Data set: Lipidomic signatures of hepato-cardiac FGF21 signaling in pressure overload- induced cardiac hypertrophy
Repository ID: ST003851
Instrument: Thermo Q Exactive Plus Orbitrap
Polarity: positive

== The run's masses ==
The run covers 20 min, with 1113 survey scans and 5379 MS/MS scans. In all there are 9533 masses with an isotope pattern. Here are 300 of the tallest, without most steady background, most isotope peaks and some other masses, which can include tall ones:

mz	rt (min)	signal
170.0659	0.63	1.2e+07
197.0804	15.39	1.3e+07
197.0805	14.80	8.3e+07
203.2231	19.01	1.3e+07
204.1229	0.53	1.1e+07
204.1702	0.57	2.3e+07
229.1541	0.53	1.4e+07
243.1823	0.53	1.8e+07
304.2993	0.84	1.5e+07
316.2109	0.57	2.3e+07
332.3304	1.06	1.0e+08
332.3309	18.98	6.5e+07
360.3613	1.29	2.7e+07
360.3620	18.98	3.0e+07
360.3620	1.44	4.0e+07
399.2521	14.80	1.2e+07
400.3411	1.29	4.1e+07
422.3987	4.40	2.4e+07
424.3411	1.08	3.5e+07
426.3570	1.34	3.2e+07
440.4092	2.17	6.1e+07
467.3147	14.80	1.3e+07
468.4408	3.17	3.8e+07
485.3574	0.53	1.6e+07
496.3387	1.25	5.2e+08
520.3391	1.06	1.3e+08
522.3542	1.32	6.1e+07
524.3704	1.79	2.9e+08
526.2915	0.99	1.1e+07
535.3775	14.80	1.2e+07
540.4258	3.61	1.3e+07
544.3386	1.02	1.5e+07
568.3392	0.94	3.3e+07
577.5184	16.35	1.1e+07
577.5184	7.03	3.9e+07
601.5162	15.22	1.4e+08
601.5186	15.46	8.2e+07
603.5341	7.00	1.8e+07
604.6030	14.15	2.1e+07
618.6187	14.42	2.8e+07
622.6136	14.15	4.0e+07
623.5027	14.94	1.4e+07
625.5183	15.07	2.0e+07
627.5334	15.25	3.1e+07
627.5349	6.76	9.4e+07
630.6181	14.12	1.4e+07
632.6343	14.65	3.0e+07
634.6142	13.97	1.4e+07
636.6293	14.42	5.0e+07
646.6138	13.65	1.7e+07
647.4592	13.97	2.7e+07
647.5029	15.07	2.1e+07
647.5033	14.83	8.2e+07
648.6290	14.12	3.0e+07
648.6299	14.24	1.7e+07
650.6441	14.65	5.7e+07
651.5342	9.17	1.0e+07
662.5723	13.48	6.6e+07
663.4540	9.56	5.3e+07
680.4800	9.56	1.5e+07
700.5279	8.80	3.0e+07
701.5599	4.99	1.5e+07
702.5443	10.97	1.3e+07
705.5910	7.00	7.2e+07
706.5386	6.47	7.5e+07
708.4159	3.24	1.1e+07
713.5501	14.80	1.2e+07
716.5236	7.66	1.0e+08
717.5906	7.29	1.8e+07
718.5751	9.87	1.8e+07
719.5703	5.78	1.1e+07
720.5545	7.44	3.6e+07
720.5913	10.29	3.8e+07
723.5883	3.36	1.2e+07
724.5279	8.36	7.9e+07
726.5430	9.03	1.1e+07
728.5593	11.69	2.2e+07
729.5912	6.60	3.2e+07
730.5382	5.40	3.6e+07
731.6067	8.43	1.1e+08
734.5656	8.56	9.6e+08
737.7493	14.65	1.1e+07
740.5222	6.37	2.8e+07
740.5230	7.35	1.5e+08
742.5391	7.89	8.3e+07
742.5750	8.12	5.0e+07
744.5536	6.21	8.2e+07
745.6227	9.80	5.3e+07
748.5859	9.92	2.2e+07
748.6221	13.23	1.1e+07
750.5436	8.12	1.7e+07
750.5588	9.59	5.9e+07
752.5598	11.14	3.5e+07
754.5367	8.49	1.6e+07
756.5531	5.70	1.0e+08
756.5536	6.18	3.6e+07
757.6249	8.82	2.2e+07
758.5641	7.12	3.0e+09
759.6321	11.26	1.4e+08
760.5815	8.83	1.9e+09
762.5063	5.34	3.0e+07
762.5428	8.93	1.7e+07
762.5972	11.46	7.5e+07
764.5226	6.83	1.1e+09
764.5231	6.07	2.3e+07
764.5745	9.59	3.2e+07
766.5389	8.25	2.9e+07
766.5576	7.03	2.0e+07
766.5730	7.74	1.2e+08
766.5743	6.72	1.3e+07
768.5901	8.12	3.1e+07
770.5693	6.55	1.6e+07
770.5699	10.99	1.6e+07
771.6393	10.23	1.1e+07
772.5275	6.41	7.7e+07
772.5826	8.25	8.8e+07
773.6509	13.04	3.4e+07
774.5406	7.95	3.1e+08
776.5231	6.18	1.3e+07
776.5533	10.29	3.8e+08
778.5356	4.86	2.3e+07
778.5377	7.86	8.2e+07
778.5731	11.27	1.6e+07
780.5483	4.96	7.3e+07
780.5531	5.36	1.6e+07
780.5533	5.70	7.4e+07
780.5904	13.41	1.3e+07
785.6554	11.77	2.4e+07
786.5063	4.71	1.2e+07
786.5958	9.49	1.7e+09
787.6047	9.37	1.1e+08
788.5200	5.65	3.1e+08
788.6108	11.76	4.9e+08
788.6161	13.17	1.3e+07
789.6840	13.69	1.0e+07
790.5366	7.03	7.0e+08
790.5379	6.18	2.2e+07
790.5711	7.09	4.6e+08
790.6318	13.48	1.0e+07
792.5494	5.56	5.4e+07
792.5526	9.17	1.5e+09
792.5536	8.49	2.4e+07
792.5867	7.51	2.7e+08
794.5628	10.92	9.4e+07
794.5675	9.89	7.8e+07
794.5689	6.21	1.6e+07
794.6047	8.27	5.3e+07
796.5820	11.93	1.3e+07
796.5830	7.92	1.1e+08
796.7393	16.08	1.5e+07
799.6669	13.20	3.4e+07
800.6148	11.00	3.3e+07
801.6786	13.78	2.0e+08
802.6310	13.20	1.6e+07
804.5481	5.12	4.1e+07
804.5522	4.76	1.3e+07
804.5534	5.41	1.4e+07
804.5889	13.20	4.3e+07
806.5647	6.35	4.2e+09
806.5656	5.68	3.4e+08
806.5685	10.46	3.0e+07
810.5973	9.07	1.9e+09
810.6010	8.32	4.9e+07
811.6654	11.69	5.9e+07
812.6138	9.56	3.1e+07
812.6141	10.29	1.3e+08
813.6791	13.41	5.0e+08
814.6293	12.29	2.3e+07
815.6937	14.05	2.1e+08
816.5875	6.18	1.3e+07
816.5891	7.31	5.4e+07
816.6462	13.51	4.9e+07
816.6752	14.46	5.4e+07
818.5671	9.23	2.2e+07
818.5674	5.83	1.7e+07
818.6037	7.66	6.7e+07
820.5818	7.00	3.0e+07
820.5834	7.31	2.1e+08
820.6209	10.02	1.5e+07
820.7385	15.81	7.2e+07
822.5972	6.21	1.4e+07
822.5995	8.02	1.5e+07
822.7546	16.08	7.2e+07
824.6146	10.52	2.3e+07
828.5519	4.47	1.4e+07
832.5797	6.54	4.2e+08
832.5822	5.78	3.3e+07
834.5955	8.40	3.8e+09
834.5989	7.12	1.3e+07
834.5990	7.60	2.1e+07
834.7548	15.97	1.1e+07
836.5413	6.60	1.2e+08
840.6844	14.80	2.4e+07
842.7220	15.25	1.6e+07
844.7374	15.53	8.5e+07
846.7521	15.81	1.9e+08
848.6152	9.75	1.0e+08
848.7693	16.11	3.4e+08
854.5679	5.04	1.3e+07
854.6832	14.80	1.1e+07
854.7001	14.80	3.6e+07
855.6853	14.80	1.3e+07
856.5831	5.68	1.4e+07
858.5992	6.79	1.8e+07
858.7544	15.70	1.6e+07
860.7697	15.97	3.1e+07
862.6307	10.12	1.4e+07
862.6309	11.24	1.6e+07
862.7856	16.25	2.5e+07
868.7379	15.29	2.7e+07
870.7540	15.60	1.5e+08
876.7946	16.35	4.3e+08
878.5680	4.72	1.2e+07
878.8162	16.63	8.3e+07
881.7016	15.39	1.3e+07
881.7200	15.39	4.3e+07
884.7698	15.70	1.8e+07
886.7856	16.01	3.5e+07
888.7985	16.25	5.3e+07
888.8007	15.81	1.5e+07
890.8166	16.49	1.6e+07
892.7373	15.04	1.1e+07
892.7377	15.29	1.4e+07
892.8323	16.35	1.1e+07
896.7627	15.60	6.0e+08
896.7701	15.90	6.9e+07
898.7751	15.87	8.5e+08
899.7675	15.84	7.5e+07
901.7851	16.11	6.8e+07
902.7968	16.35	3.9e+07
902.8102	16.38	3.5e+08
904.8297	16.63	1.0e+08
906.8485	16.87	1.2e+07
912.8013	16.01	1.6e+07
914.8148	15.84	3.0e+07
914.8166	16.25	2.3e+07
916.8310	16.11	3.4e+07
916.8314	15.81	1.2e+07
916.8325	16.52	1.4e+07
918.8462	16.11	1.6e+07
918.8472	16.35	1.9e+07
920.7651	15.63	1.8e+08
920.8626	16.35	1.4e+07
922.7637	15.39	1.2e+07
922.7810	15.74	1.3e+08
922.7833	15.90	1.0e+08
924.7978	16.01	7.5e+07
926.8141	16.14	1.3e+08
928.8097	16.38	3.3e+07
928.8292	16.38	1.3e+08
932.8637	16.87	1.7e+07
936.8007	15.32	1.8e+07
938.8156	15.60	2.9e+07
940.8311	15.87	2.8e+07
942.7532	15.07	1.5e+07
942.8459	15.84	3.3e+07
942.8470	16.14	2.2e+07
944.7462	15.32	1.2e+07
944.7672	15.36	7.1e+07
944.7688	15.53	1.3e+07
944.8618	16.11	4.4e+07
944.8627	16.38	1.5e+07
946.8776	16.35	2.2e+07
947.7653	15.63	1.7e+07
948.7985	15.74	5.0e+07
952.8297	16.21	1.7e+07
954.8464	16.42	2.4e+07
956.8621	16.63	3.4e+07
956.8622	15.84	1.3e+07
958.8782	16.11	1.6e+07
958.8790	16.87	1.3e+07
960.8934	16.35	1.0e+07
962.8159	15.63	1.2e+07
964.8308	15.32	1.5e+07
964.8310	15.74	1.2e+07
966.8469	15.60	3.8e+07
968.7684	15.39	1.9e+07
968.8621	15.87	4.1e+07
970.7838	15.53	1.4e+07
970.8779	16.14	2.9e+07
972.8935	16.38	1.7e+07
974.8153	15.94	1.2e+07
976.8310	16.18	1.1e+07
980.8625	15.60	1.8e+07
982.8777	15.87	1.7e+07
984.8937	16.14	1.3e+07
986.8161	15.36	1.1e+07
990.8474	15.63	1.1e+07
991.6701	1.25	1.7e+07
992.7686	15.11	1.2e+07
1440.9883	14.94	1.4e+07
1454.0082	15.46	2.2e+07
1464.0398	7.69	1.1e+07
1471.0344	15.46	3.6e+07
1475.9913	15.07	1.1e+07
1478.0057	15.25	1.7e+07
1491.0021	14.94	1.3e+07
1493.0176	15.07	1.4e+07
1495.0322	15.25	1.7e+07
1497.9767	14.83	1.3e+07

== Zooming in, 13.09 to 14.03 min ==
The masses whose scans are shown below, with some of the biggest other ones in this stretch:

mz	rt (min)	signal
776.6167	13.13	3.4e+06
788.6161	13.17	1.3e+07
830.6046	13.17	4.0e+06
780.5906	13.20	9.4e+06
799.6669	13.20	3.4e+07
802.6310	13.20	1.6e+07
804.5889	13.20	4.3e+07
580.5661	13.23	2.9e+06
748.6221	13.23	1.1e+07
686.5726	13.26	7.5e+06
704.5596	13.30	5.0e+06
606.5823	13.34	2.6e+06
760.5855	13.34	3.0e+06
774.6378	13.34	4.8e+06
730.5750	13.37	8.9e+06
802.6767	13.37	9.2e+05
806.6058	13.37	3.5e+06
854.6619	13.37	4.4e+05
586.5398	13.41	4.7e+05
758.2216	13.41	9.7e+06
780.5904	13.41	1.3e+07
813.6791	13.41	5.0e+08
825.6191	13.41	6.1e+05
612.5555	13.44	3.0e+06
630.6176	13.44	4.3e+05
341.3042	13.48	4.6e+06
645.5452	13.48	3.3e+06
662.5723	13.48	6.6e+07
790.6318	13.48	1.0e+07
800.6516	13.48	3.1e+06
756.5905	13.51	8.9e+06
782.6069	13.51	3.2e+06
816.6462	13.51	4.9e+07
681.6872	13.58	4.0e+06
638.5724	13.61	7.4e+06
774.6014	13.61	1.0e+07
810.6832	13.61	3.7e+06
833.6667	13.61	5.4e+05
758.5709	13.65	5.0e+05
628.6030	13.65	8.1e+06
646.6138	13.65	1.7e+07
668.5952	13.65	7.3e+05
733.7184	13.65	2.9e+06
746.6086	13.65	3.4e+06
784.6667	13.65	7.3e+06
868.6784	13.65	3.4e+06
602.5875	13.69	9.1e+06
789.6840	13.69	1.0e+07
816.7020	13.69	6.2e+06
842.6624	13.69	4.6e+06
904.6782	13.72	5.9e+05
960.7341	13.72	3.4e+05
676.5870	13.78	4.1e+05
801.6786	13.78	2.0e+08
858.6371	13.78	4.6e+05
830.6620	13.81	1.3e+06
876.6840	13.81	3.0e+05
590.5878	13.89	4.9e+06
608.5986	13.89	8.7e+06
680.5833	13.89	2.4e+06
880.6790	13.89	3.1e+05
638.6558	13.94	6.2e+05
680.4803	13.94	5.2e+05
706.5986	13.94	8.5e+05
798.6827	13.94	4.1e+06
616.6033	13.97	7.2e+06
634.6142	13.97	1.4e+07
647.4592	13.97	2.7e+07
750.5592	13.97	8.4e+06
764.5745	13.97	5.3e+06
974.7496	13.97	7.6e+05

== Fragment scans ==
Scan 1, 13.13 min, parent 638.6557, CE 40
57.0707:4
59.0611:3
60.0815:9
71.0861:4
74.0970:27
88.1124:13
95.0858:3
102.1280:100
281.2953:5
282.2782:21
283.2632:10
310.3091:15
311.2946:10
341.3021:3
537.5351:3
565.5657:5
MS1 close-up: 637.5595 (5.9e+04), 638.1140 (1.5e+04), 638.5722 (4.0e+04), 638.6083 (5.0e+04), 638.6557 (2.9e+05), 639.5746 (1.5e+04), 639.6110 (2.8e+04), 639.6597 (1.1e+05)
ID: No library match. Candidate ion formulas, none certain: C45H84N+, score 0.11. Fragments with one fitting formula: 102.1280 C6H16N+, 88.1124 C5H14N+, 74.0970 C4H12N+, 60.0815 C3H10N+.

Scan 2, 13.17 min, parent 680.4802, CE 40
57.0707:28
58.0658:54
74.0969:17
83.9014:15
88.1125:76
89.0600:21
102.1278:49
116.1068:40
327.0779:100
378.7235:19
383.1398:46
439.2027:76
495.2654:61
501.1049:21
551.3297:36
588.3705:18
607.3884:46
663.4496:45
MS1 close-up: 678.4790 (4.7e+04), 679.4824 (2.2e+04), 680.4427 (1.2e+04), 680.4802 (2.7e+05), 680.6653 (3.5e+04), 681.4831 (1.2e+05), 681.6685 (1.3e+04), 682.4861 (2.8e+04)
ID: Best ion formula, uncertain: C42H67NO4P+. Confidence 0.55.
Fragment ions:
- 551.3297 C34H48O4P+
- 495.2654 C30H40O4P+
- 439.2027 C26H32O4P+
- 383.1398 C22H24O4P+
- 327.0779 C18H16O4P+
- 57.0707 C4H9+

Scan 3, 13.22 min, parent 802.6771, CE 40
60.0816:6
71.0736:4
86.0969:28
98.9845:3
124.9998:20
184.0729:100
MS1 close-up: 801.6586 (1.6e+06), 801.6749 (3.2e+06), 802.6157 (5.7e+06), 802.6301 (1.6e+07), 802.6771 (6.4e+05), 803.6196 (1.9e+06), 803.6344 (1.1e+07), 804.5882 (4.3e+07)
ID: Best ion formula, uncertain: C45H93N3O6P+. Another ion of the same compound would help confirm this. Confidence 0.53. The spectrum may be mixed.
Fragment ions:
- 124.9998 C2H6O4P+
- 86.0969 C5H12N+
- 60.0816 C3H10N+

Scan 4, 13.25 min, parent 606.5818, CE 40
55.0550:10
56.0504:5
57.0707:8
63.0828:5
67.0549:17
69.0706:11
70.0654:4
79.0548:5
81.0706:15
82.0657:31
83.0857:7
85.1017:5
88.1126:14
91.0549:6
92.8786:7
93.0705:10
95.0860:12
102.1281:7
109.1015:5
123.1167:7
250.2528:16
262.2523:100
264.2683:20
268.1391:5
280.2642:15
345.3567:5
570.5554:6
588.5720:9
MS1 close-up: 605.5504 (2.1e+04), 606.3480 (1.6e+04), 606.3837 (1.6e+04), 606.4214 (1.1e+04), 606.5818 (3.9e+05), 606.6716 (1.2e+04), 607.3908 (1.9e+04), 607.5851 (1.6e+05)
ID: Tentatively the lipid Cer 39:2;O2 (C39H75NO3, [M+H]+). Confidence 0.64.
Fragment ions:
- 588.5720 C39H74NO2+ (H2O lost)
- 280.2642 C18H34NO+
- 264.2683 C18H34N+
- 262.2523 C18H32N+
- 250.2528 C17H32N+
- 123.1167 C9H15+
- 109.1015 C8H13+
- 102.1281 C6H16N+
- 95.0860 C7H11+
- 93.0705 C7H9+
- 91.0549 C7H7+
- 88.1126 C5H14N+
- 85.1017 C6H13+
- 83.0857 C6H11+
- 82.0657 C5H8N+
- 81.0706 C6H9+
- 79.0548 C6H7+
- 70.0654 C4H8N+
- 69.0706 C5H9+
- 67.0549 C5H7+
- 57.0707 C4H9+
- 56.0504 C3H6N+
- 55.0550 C4H7+

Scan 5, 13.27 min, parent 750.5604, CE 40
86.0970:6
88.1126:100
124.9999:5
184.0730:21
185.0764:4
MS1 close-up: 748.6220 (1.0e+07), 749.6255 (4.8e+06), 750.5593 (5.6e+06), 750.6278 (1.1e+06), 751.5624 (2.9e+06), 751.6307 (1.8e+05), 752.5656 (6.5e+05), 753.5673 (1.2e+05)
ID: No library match. Formula: undetermined. Fragments with one fitting formula: 88.1126 C5H14N+, 86.0970 C5H12N+.

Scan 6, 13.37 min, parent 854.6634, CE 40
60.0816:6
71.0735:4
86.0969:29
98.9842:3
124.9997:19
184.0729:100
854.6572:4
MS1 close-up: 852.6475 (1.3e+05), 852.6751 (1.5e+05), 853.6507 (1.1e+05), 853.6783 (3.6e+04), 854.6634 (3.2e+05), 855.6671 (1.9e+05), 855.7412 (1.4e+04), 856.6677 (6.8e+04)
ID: Best ion formula, uncertain: C49H93NO8P+. Confidence 0.85.
Fragment ions:
- 854.6572 C49H93NO8P+ precursor
- 124.9997 C2H6O4P+
- 86.0969 C5H12N+
- 60.0816 C3H10N+

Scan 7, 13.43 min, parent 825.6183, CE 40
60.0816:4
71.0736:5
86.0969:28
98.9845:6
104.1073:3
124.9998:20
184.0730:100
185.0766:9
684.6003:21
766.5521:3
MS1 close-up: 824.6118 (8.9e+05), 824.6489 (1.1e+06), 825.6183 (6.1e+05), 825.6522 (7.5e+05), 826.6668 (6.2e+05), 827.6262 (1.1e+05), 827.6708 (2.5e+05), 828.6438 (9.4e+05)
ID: The ion is C47H87NO8P+. The selected precursor is its M+1 isotope peak. Confidence 0.96. The spectrum may be mixed.

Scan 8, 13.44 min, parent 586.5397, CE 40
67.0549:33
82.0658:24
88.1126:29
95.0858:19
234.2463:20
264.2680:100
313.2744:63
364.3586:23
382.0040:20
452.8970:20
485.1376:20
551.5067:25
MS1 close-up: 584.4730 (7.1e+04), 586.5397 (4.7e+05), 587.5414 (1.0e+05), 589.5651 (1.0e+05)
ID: Best ion formula, uncertain: C35H72NO5+. Confidence 0.90.
Fragment ions:
- 551.5067 C35H67O4+ (H2O + NH3 lost)
- 313.2744 C19H37O3+
- 264.2680 C18H34N+
- 95.0858 C7H11+
- 67.0549 C5H7+

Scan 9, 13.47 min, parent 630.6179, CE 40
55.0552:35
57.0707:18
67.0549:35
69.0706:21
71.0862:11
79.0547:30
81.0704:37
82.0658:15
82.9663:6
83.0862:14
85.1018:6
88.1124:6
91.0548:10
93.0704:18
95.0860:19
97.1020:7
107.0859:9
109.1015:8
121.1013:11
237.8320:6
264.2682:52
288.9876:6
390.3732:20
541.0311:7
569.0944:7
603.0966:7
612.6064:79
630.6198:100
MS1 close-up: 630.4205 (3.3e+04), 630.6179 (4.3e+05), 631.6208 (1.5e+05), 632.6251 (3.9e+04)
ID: Level 3: Cer 18:1;O2/24:1 | C42H81NO3 | [M+H-H2O]+. Double-bond positions are not determined.
Fragment ions:
- 630.6198 C42H80NO2+ precursor
- 612.6064 C42H78NO+ (H2O lost)
- 390.3732 C26H48NO+
- 264.2682 C18H34N+
- 121.1013 C9H13+
- 109.1015 C8H13+
- 107.0859 C8H11+
- 97.1020 C7H13+
- 95.0860 C7H11+
- 93.0704 C7H9+
- 91.0548 C7H7+
- 88.1124 C5H14N+
- 85.1018 C6H13+
- 83.0862 C6H11+
- 82.0658 C5H8N+
- 81.0704 C6H9+
- 79.0547 C6H7+
- 71.0862 C5H11+
- 69.0706 C5H9+
- 67.0549 C5H7+
- 57.0707 C4H9+
- 55.0552 C4H7+

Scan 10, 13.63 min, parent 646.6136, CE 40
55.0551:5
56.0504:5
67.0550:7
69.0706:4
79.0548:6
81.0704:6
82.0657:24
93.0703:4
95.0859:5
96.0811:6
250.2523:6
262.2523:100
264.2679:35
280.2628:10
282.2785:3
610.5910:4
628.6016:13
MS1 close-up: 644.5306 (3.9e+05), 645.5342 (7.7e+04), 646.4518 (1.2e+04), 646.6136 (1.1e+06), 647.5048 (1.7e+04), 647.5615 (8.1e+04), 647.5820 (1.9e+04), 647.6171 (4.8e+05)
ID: Level 3: Cer 42:3;O2 | C42H79NO3 | [M+H]+.
Fragment ions:
- 628.6016 C42H78NO2+ (H2O lost)
- 610.5910 C42H76NO+ (2 H2O lost)
- 280.2628 C18H34NO+
- 264.2679 C18H34N+
- 262.2523 C18H32N+
- 250.2523 C17H32N+
- 96.0811 C6H10N+
- 95.0859 C7H11+
- 93.0703 C7H9+
- 82.0657 C5H8N+
- 81.0704 C6H9+
- 79.0548 C6H7+
- 67.0550 C5H7+
- 56.0504 C3H6N+
- 55.0551 C4H7+

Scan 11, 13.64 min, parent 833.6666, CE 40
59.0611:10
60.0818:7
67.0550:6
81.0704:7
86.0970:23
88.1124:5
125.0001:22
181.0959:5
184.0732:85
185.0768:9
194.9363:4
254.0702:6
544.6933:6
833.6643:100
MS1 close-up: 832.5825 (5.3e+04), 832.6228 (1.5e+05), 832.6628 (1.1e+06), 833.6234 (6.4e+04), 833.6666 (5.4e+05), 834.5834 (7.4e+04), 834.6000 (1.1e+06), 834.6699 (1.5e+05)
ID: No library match. Formula: undetermined. Fragments with one fitting formula: 88.1124 C5H14N+, 86.0970 C5H12N+, 81.0704 C6H9+, 67.0550 C5H7+, 60.0818 C3H10N+, 59.0611 C2H7N2+.

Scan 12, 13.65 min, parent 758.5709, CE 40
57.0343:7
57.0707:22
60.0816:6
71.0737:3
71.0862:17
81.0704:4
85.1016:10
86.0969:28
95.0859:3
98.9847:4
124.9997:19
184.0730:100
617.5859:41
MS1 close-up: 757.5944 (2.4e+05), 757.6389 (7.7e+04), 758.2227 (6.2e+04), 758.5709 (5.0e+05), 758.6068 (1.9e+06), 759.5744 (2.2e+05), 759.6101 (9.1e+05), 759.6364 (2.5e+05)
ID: Lipid PC 34:2 (C42H80NO8P, [M+H]+); chains and positions are not fixed. Confidence 0.93.
Fragment ions:
- 617.5859 C41H77O3+
- 124.9997 C2H6O4P+
- 98.9847 H4O4P+
- 86.0969 C5H12N+
- 85.1016 C6H13+
- 81.0704 C6H9+
- 71.0862 C5H11+
- 60.0816 C3H10N+
- 57.0707 C4H9+
- 57.0343 C3H5O+

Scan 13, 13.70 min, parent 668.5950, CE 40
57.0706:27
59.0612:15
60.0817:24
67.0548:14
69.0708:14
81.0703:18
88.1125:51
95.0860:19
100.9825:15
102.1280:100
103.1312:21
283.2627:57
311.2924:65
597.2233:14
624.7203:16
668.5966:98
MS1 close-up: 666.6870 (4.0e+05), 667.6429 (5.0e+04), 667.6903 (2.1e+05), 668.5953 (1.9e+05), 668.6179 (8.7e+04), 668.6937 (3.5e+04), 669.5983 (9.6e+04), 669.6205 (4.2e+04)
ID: Appears at about the same time as scan 10, and the two masses fit one molecule, C42H79NO3, as [M+H]+ there and [M+Na]+ here. Lipid Cer 42:3;O2 (C42H79NO3, [M+Na]+); chains and positions are not fixed. Another ion of the same compound would help confirm this. Confidence 0.92.
Fragment ions:
- 668.5966 C42H79NNaO3+ precursor
- 283.2627 C18H35O2+
- 102.1280 C6H16N+
- 95.0860 C7H11+
- 88.1125 C5H14N+
- 81.0703 C6H9+
- 69.0708 C5H9+
- 67.0548 C5H7+
- 60.0817 C3H10N+
- 57.0706 C4H9+

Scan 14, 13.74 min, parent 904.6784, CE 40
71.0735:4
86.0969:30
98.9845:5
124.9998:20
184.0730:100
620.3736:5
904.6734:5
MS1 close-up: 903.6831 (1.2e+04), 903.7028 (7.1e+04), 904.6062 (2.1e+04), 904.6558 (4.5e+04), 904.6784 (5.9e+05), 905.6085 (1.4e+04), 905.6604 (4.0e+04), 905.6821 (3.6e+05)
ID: The ion is C53H95NO8P+. Confidence 0.97. Class: Glycerophospholipids.
Fragment ions:
- 904.6734 C53H95NO8P+ precursor
- 620.3736 C34H55NO7P+
- 124.9998 C2H6O4P+
- 98.9845 H4O4P+
- 86.0969 C5H12N+

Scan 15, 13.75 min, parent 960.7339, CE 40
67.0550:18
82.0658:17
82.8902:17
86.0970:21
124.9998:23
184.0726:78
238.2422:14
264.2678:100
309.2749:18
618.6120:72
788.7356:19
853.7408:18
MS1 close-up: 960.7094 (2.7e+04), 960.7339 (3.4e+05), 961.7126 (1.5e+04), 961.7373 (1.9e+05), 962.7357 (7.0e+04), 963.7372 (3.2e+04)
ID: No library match. Formula: undetermined. Fragments with one fitting formula: 86.0970 C5H12N+, 82.0658 C5H8N+, 67.0550 C5H7+.

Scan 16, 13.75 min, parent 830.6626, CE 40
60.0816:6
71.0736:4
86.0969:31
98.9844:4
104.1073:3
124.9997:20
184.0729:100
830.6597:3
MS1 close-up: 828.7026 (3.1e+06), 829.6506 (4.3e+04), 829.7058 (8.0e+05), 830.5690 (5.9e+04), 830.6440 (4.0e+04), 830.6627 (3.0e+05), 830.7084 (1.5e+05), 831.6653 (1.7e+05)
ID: The ion is C47H93NO8P+. Confidence 1.00. Class: Glycerophospholipids.
Fragment ions:
- 830.6597 C47H93NO8P+ precursor
- 124.9997 C2H6O4P+
- 86.0969 C5H12N+
- 60.0816 C3H10N+

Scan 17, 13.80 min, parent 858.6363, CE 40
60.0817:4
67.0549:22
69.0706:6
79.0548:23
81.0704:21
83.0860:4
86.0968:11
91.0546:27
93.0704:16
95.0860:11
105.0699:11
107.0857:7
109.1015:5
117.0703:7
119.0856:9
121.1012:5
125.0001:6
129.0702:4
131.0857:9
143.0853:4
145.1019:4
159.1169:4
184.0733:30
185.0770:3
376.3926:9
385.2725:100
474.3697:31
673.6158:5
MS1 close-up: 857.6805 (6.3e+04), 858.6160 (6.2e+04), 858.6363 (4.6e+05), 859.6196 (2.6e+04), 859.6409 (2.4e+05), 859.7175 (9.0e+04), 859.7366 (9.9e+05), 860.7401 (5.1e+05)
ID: The ion is C51H89NO7P+. Confidence 0.98. Class: Glycerophospholipids.
Fragment ions:
- 673.6158 C44H81O4+
- 474.3697 C26H53NO4P+
- 385.2725 C18H42O6P+
- 376.3926 C26H50N+
- 145.1019 C11H13+
- 131.0857 C10H11+
- 125.0001 C2H6O4P+
- 121.1012 C9H13+
- 119.0856 C9H11+
- 117.0703 C9H9+
- 109.1015 C8H13+
- 107.0857 C8H11+
- 105.0699 C8H9+
- 95.0860 C7H11+
- 93.0704 C7H9+
- 91.0546 C7H7+
- 86.0968 C5H12N+
- 81.0704 C6H9+
- 79.0548 C6H7+
- 69.0706 C5H9+
- 67.0549 C5H7+
- 60.0817 C3H10N+

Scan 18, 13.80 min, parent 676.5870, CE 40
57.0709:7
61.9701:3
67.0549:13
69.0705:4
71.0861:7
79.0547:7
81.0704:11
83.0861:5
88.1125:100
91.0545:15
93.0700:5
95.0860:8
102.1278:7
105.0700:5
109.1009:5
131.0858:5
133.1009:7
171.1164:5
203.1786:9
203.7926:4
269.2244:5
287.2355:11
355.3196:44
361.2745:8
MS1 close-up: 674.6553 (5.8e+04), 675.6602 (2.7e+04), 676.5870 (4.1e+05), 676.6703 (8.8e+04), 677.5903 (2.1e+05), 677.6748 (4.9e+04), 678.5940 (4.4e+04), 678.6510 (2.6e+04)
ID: The ion is C42H78NO5+. Confidence 0.98. Class: Glycerolipids.
Fragment ions:
- 361.2745 C23H37O3+
- 355.3196 C22H43O3+
- 171.1164 C13H15+
- 133.1009 C10H13+
- 131.0858 C10H11+
- 109.1009 C8H13+
- 105.0700 C8H9+
- 95.0860 C7H11+
- 93.0700 C7H9+
- 91.0545 C7H7+
- 83.0861 C6H11+
- 81.0704 C6H9+
- 79.0547 C6H7+
- 71.0861 C5H11+
- 69.0705 C5H9+
- 67.0549 C5H7+
- 57.0709 C4H9+

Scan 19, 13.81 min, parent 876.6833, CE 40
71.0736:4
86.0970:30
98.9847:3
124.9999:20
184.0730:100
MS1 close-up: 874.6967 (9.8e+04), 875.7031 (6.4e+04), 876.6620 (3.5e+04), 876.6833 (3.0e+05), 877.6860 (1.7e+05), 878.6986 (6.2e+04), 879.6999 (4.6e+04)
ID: ether phosphatidylcholine; PC O-44:6; C52H94NO7P; [M+H]+. Only the total of carbons and double bonds is known.
Fragment ions:
- 124.9999 C2H6O4P+
- 86.0970 C5H12N+

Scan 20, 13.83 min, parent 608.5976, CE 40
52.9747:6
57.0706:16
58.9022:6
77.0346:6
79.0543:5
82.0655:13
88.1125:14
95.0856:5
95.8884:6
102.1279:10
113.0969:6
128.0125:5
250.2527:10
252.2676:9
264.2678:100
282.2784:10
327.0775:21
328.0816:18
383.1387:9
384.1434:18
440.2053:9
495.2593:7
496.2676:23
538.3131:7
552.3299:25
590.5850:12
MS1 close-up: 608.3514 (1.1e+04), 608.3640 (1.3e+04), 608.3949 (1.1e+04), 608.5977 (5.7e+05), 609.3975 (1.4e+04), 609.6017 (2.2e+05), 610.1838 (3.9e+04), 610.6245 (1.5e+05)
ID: The fragments point to ceramide: Cer 18:1;O2/21:0, C39H77NO3, [M+H]+. Double-bond positions are not determined.
Fragment ions:
- 282.2784 C18H36NO+
- 264.2678 C18H34N+
- 250.2527 C17H32N+
- 113.0969 C7H13O+
- 102.1279 C6H16N+
- 95.0856 C7H11+
- 88.1125 C5H14N+
- 82.0655 C5H8N+
- 79.0543 C6H7+
- 57.0706 C4H9+

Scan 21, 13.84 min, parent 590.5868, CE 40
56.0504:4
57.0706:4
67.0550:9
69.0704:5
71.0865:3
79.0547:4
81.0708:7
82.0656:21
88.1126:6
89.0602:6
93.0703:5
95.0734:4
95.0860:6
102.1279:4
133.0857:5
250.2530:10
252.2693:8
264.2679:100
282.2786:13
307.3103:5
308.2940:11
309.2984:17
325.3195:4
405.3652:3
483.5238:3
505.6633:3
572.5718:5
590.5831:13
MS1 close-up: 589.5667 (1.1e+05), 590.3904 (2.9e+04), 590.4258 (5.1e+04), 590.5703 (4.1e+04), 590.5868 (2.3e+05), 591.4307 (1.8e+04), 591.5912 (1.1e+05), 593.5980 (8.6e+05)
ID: Comes out with scan 20, and together they fit one molecule, C39H77NO3, as [M+H]+ there and [M+H-H2O]+ here. So this ion is probably C39H76NO2+.
Fragment ions:
- 590.5831 C39H76NO2+ precursor
- 308.2940 C20H38NO+
- 282.2786 C18H36NO+
- 264.2679 C18H34N+
- 252.2693 C17H34N+
- 250.2530 C17H32N+
- 102.1279 C6H16N+
- 95.0860 C7H11+
- 93.0703 C7H9+
- 88.1126 C5H14N+
- 82.0656 C5H8N+
- 81.0708 C6H9+
- 69.0704 C5H9+
- 67.0550 C5H7+
- 57.0706 C4H9+

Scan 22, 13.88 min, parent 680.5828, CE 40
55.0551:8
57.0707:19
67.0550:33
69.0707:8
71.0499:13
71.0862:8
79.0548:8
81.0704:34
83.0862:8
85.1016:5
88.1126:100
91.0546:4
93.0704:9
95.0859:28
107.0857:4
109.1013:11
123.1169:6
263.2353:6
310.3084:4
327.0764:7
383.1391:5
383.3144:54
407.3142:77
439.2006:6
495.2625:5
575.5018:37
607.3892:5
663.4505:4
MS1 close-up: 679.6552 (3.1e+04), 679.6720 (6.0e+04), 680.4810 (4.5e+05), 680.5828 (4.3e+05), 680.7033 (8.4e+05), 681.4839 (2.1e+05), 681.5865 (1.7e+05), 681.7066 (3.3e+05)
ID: The ion is C41H78NO6+. Confidence 0.99. Class: Glycerolipids.
Fragment ions:
- 575.5018 C37H67O4+
- 383.3144 C23H43O4+
- 123.1169 C9H15+
- 109.1013 C8H13+
- 107.0857 C8H11+
- 95.0859 C7H11+
- 93.0704 C7H9+
- 91.0546 C7H7+
- 85.1016 C6H13+
- 83.0862 C6H11+
- 81.0704 C6H9+
- 79.0548 C6H7+
- 71.0862 C5H11+
- 71.0499 C4H7O+
- 69.0707 C5H9+
- 67.0550 C5H7+
- 57.0707 C4H9+
- 55.0551 C4H7+

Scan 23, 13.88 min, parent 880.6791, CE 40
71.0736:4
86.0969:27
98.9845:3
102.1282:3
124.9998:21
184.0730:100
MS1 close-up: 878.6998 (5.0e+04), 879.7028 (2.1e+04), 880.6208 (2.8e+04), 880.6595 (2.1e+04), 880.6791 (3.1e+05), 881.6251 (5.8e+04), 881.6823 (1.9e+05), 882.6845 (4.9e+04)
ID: The ion is C51H95NO8P+. Confidence 1.00.
Fragment ions:
- 124.9998 C2H6O4P+
- 86.0969 C5H12N+

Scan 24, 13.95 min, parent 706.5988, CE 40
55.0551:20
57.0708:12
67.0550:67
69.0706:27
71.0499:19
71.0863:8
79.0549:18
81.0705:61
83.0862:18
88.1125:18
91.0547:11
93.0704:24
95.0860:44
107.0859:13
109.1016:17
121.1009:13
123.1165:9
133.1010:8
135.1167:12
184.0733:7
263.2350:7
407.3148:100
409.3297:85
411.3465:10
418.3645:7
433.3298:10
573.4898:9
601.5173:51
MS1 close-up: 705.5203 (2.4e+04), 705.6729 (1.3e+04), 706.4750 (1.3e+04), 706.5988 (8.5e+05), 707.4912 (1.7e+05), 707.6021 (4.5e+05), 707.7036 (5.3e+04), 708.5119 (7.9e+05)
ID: C43H80NO6+; most likely C43H76O6 as [M+NH4]+. No structure assigned. Confidence 0.91. Class: Glycerolipids.
Fragment ions:
- 601.5173 C39H69O4+
- 573.4898 C37H65O4+
- 411.3465 C25H47O4+
- 407.3148 C25H43O4+
- 135.1167 C10H15+
- 133.1010 C10H13+
- 123.1165 C9H15+
- 121.1009 C9H13+
- 109.1016 C8H13+
- 107.0859 C8H11+
- 95.0860 C7H11+
- 93.0704 C7H9+
- 91.0547 C7H7+
- 83.0862 C6H11+
- 81.0705 C6H9+
- 79.0549 C6H7+
- 71.0863 C5H11+
- 71.0499 C4H7O+
- 69.0706 C5H9+
- 67.0550 C5H7+
- 57.0708 C4H9+
- 55.0551 C4H7+

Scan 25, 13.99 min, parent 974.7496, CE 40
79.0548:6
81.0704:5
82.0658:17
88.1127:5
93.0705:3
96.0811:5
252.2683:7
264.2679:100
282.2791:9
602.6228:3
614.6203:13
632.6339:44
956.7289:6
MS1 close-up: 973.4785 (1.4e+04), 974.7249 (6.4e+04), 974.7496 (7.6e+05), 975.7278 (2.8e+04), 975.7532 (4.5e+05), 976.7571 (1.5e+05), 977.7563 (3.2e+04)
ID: C54H103NO13, [M+H]+: Hex2Cer 18:1;O2/24:0 or an isomer (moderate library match). Double-bond positions are not determined. (dihexosylceramide).
Fragment ions:
- 632.6339 C42H82NO2+
- 602.6228 C41H80NO+
- 282.2791 C18H36NO+
- 264.2679 C18H34N+
- 252.2683 C17H34N+

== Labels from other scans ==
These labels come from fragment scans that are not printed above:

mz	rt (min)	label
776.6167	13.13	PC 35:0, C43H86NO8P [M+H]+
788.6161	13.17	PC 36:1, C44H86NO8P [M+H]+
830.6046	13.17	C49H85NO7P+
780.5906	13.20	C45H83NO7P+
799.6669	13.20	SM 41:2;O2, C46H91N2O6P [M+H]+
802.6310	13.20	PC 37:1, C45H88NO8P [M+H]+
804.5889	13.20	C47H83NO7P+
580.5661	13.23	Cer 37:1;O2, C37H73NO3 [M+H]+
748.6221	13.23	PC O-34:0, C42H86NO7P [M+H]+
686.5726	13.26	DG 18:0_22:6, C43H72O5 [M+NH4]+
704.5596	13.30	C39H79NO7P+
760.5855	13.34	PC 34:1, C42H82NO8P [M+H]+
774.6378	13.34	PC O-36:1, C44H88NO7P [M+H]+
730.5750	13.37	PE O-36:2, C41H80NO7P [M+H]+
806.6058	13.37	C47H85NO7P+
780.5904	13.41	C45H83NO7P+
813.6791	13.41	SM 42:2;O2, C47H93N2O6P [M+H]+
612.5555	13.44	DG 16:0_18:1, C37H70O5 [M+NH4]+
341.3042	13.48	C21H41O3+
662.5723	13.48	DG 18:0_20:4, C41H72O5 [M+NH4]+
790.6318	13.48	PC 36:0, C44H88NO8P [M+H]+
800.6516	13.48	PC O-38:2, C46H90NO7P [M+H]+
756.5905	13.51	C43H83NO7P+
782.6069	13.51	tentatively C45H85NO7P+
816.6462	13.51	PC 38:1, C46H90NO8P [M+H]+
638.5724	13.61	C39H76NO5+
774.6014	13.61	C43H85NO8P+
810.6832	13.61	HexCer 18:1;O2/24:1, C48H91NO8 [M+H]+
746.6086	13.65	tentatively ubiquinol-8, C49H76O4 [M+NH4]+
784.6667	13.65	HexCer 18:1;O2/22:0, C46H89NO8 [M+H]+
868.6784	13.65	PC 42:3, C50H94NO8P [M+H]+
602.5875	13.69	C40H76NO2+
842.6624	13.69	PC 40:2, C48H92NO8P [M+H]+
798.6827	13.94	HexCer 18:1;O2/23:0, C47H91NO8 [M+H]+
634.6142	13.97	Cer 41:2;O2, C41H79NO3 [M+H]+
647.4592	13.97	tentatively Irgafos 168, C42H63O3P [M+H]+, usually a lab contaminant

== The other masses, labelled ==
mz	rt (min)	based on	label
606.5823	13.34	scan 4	tentatively Cer 39:2;O2, C39H75NO3 [M+H]+
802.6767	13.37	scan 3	tentatively C45H93N3O6P+ (the spectrum may be mixed)
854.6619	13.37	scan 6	tentatively C49H93NO8P+
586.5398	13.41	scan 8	tentatively C35H72NO5+
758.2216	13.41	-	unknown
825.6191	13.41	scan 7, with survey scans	probably an isotope peak of 824.6132
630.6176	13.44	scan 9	Cer 18:1;O2/24:1, C42H81NO3 [M+H-H2O]+
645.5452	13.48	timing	probably [M+H]+ of the molecule that gives 662.5723 (DG 18:0_20:4)
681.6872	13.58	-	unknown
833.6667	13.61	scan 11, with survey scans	probably an isotope peak of 832.6624
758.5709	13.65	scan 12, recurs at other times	PC 34:2, C42H80NO8P [M+H]+ (perhaps background, or a peak's tail)
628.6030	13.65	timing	probably [M+H-H2O]+ of the molecule that gives 646.6138 (Cer 42:3;O2)
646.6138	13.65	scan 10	Cer 42:3;O2, C42H79NO3 [M+H]+
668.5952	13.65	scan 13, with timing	probably [M+Na]+ of the molecule that gives 646.6138 (Cer 42:3;O2)
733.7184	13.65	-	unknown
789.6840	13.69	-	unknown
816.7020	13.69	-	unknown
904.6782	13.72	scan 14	C53H95NO8P+
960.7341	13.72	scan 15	unknown
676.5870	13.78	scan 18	C42H78NO5+
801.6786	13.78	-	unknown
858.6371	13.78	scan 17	C51H89NO7P+
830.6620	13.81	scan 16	C47H93NO8P+
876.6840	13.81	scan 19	PC O-44:6, C52H94NO7P [M+H]+
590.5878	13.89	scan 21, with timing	probably [M+H-H2O]+ of the molecule that gives 608.5986 (Cer 18:1;O2/21:0)
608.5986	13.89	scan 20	Cer 18:1;O2/21:0, C39H77NO3 [M+H]+
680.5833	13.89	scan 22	C41H78NO6+
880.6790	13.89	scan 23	C51H95NO8P+
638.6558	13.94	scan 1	unknown
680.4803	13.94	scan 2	tentatively C42H67NO4P+
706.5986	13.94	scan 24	probably C43H76O6 [M+NH4]+
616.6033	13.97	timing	probably [M+H-H2O]+ of the molecule that gives 634.6142 (Cer 41:2;O2)
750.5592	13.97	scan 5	unknown
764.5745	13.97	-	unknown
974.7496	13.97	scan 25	tentatively Hex2Cer 18:1;O2/24:0 or an isomer, C54H103NO13 [M+H]+

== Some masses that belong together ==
- At 13.48 min, 2 masses probably come from one molecule, DG 18:0_20:4 (C41H72O5): 662.5723 [M+NH4]+ and 645.5452 [M+H]+.
- At 13.65 min, 3 masses probably come from one molecule, Cer 42:3;O2 (C42H79NO3): 646.6138 [M+H]+, 668.5952 [M+Na]+ and 628.6030 [M+H-H2O]+.
- At 13.89 min, 2 masses probably come from one molecule, Cer 18:1;O2/21:0 (C39H77NO3): 608.5986 [M+H]+ and 590.5878 [M+H-H2O]+.
- At 13.97 min, 2 masses probably come from one molecule, Cer 41:2;O2 (C41H79NO3): 634.6142 [M+H]+ and 616.6033 [M+H-H2O]+.